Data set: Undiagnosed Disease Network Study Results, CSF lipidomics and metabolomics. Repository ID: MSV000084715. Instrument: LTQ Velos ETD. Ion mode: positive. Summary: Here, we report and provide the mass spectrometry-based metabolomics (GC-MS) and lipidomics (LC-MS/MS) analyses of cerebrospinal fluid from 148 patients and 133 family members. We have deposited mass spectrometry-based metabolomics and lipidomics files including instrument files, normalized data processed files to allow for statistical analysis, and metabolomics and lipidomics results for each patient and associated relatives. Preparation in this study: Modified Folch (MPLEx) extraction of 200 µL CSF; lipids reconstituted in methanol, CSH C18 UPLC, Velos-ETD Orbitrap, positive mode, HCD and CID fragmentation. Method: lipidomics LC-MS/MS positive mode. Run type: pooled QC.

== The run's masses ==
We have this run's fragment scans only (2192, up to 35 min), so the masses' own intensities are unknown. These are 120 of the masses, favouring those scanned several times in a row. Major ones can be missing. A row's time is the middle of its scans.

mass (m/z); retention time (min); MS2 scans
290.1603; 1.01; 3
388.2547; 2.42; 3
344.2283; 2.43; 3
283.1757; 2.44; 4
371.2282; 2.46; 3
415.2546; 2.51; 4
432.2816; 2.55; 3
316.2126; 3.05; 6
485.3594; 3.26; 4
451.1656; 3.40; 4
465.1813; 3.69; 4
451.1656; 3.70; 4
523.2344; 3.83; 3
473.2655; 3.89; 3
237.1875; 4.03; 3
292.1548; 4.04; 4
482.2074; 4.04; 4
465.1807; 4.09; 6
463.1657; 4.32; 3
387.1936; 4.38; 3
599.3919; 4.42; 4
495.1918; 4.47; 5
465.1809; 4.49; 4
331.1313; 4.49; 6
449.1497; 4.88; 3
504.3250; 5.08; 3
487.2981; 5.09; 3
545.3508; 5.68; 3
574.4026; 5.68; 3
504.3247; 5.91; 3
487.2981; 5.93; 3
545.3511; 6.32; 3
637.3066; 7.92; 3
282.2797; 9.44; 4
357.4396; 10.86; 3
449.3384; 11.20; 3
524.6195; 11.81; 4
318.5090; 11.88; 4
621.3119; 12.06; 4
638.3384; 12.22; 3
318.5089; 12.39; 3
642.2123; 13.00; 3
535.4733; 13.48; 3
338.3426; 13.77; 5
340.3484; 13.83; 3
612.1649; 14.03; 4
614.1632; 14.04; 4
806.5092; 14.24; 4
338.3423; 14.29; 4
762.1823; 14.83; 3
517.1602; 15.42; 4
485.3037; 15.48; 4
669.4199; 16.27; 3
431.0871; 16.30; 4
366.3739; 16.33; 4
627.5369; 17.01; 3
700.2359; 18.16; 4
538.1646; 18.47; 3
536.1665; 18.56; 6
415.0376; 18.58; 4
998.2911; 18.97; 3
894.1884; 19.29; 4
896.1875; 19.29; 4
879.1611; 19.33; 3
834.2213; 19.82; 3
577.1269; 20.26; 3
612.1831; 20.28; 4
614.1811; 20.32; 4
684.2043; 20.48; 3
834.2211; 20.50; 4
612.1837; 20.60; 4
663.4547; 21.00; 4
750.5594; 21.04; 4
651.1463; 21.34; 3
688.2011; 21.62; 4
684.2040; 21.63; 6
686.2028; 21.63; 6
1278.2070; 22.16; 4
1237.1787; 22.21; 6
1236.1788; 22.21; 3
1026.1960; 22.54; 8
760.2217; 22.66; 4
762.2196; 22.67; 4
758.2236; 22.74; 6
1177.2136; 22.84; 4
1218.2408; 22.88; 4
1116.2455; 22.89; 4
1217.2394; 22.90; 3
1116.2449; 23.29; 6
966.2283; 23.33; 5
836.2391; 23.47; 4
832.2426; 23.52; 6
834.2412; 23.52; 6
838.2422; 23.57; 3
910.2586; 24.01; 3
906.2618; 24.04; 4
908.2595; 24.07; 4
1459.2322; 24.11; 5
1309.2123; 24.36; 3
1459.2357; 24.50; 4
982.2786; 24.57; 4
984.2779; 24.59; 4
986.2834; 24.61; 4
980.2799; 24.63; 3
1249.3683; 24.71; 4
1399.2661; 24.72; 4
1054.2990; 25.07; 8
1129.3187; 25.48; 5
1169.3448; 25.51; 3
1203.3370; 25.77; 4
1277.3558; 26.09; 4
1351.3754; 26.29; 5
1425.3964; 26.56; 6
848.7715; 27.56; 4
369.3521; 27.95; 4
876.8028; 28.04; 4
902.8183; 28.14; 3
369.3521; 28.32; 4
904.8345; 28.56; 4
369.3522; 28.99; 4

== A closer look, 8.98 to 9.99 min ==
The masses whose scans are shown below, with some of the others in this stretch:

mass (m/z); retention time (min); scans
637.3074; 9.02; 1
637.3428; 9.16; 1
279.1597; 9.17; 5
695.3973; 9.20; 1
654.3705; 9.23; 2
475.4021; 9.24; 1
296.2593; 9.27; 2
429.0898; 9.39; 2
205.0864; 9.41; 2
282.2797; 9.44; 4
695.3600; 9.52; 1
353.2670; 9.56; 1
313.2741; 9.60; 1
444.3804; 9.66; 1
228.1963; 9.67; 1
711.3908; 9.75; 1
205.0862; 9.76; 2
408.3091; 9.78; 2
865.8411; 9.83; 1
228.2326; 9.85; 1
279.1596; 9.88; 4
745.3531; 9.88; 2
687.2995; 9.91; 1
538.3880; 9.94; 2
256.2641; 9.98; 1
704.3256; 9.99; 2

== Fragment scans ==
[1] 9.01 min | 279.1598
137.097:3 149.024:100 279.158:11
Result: [M+H]+ of C16H22O4; a weak lead is Dibutyl phthalate, CCCCOC(=O)c1ccccc1C(=O)OCCCC or something close to it. Class: Benzene and substituted derivatives.
Annotated peaks: 279.158 precursor; 149.024 C8H5O3+

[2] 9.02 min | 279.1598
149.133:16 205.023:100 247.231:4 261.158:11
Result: Ion formula probably C16H23O4+. This scan alone may not settle the call. Much of the strong signal is not assigned to this ion.

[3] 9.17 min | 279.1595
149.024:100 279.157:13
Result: Likely formula C16H22O4 ([M+H]+, ion C16H23O4+). Class: Benzene and substituted derivatives.
Annotated peaks: 279.157 precursor; 149.024 C8H5O3+
Possible structures for C16H22O4 [M+H]+ (probability): Dibutyl phthalate, CCCCOC(=O)c1ccccc1C(=O)OCCCC: 0.30; Diisobutyl phthalate, CC(C)COC(=O)c1ccccc1C(=O)OCC(C)C: 0.05; Octyl hydrogen phthalate, CCCCCCCCOC(=O)c1ccccc1C(=O)O: 0.04; other: 0.61

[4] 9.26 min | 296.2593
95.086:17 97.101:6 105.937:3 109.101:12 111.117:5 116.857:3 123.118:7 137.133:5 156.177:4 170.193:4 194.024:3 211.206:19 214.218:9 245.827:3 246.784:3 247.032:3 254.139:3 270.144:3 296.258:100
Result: Ion formula C18H34NO2+; adduct and structure open.
Annotated peaks: 296.258 precursor; 214.218 C13H28NO+; 211.206 C14H27O+; 137.133 C10H17+; 123.118 C9H15+; 111.117 C8H15+; 109.101 C8H13+; 97.101 C7H13+; 95.086 C7H11+

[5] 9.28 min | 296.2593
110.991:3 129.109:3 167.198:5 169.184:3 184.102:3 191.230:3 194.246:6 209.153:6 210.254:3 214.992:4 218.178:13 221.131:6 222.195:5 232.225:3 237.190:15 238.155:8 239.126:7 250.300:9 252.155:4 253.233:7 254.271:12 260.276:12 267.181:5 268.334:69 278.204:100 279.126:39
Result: Ion formula probably C18H34NO2+.

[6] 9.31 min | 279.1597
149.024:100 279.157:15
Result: [M+H]+ of C16H22O4; a weak lead is Dibutyl phthalate, CCCCOC(=O)c1ccccc1C(=O)OCCCC or something close to it.
Annotated peaks: 279.157 precursor; 149.024 C8H5O3+

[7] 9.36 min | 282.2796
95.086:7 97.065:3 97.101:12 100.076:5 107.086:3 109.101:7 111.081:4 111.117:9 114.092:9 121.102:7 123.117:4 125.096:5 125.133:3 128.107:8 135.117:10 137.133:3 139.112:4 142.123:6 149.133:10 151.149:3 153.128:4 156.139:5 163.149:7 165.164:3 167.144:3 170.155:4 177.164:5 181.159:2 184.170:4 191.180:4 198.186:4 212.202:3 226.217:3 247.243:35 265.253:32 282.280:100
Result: FA 18:1 amide, C18H35NO, [M+H]+ (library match). The chain is known only by its carbons and double bonds.
Annotated peaks: 282.280 precursor; 265.253 C18H33O+; 247.243 C18H31+; 226.217 C14H28NO+; 212.202 C13H26NO+; 198.186 C12H24NO+; 184.170 C11H22NO+; 181.159 C12H21O+; 170.155 C10H20NO+; 167.144 C11H19O+; 165.164 C12H21+; 156.139 C9H18NO+; 153.128 C10H17O+; 151.149 C11H19+; 149.133 C11H17+; 142.123 C8H16NO+; 139.112 C9H15O+; 137.133 C10H17+; 135.117 C10H15+; 128.107 C7H14NO+; 125.133 C9H17+; 125.096 C8H13O+; 123.117 C9H15+; 121.102 C9H13+; 114.092 C6H12NO+; 111.117 C8H15+; 111.081 C7H11O+; 109.101 C8H13+; 107.086 C8H11+; 100.076 C5H10NO+; 97.101 C7H13+; 97.065 C6H9O+; 95.086 C7H11+

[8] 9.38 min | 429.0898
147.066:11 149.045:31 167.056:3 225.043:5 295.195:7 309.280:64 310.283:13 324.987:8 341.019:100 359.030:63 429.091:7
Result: Reads as siloxane background ion.

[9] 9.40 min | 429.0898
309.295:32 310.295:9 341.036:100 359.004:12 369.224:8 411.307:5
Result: Reads as siloxane background ion. This scan alone may not settle the call.

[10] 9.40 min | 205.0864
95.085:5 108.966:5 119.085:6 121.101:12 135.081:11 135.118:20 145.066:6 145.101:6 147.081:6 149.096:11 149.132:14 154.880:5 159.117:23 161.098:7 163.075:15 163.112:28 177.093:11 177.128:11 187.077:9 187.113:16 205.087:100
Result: Ion formula probably C12H13O3+. This scan alone may not settle the call.

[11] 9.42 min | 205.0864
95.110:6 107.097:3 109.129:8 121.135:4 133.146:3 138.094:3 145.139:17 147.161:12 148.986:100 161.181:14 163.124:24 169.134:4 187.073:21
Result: Ion formula probably C12H13O3+. This scan alone may not settle the call. Much of the strong signal is not assigned to this ion.

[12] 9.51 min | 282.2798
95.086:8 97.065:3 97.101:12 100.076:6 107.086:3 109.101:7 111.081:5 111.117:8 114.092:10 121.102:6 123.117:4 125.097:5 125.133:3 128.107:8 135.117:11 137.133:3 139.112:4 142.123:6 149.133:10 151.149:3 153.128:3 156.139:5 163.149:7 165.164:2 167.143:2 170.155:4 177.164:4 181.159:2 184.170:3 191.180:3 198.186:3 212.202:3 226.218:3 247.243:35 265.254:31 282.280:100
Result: Lipid FA 18:1 amide (C18H35NO, [M+H]+), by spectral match. Double-bond position and branching are not determined. Class: fatty acid amide.
Annotated peaks: 282.280 precursor; 265.254 C18H33O+; 247.243 C18H31+; 226.218 C14H28NO+; 212.202 C13H26NO+; 198.186 C12H24NO+; 184.170 C11H22NO+; 181.159 C12H21O+; 170.155 C10H20NO+; 167.143 C11H19O+; 165.164 C12H21+; 156.139 C9H18NO+; 153.128 C10H17O+; 151.149 C11H19+; 149.133 C11H17+; 142.123 C8H16NO+; 139.112 C9H15O+; 137.133 C10H17+; 135.117 C10H15+; 128.107 C7H14NO+; 125.133 C9H17+; 125.097 C8H13O+; 123.117 C9H15+; 121.102 C9H13+; 114.092 C6H12NO+; 111.117 C8H15+; 111.081 C7H11O+; 109.101 C8H13+; 107.086 C8H11+; 100.076 C5H10NO+; 97.101 C7H13+; 97.065 C6H9O+; 95.086 C7H11+

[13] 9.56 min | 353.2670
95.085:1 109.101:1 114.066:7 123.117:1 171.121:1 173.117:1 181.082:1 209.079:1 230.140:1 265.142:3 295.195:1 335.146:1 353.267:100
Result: Ion formula probably C19H38NaO4+. This ion alone may not settle the call.

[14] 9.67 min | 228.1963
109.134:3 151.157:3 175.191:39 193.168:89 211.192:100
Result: Ion formula probably C13H26NO2+. This scan alone may not settle the call. Much of the strong signal is not assigned to this ion.

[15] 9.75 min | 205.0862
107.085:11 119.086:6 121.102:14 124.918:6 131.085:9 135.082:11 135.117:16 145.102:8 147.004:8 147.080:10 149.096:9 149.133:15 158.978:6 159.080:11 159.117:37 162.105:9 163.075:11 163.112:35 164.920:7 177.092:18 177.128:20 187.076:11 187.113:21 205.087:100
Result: Ion formula probably C12H13O3+. This scan alone may not settle the call.

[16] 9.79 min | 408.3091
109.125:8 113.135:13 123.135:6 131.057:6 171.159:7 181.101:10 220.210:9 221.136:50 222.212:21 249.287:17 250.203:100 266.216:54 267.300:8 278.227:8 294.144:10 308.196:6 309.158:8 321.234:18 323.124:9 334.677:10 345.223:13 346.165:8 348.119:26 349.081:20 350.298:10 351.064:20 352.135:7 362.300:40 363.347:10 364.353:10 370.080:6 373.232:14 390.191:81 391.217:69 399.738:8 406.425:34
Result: Ion formula probably C22H43NNaO4+. This ion alone may not settle the call. Much of the strong signal is not assigned to this ion.

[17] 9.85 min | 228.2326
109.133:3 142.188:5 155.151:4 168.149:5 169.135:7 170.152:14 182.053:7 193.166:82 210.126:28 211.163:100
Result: Ion formula probably C14H30NO+.

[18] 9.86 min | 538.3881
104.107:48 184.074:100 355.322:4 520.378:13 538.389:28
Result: Fragments are those of a lysophosphatidylcholine. Mass fits LPC 19:0, C27H56NO7P, as [M+H]+.
Annotated peaks: 538.389 precursor; 520.378 C27H55NO6P+; 184.074 C5H15NO4P+; 104.107 C5H14NO+

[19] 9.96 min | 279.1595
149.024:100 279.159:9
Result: Likely formula C16H22O4 ([M+H]+, ion C16H23O4+).
Annotated peaks: 279.159 precursor; 149.024 C8H5O3+
Possible structures for C16H22O4 [M+H]+ (probability): Dibutyl phthalate, CCCCOC(=O)c1ccccc1C(=O)OCCCC: 0.33; Diisobutyl phthalate, CC(C)COC(=O)c1ccccc1C(=O)OCC(C)C: 0.06; Octyl hydrogen phthalate, CCCCCCCCOC(=O)c1ccccc1C(=O)O: 0.05; other: 0.56

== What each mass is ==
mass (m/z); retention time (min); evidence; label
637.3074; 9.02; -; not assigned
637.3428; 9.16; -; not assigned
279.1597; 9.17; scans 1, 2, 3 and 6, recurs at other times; tentatively Dibutyl phthalate or an isomer, C16H22O4 [M+H]+, usually a lab contaminant (perhaps background, or a peak's tail)
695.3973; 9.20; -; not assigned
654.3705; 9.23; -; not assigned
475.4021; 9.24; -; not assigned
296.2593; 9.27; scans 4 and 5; C18H34NO2+
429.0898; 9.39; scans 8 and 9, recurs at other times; probably a siloxane background ion (perhaps background, or a peak's tail)
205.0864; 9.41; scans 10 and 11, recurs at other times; tentatively C12H13O3+ (perhaps background, or a peak's tail)
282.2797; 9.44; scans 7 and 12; putatively FA 18:1 amide, C18H35NO [M+H]+, usually a lab contaminant
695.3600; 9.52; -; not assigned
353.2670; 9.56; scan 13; tentatively C19H38NaO4+
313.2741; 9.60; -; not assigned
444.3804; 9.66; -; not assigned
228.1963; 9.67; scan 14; tentatively C13H26NO2+ (the spectrum may be mixed)
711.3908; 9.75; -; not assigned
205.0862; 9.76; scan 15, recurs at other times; tentatively C12H13O3+ (perhaps background, or a peak's tail)
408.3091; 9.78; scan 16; tentatively C22H43NNaO4+ (the spectrum may be mixed)
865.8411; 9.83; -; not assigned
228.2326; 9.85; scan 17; tentatively C14H30NO+
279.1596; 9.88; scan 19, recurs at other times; probably C16H22O4 [M+H]+ (perhaps background, or a peak's tail)
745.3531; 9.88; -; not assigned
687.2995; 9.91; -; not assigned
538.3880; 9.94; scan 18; LPC 19:0, C27H56NO7P [M+H]+
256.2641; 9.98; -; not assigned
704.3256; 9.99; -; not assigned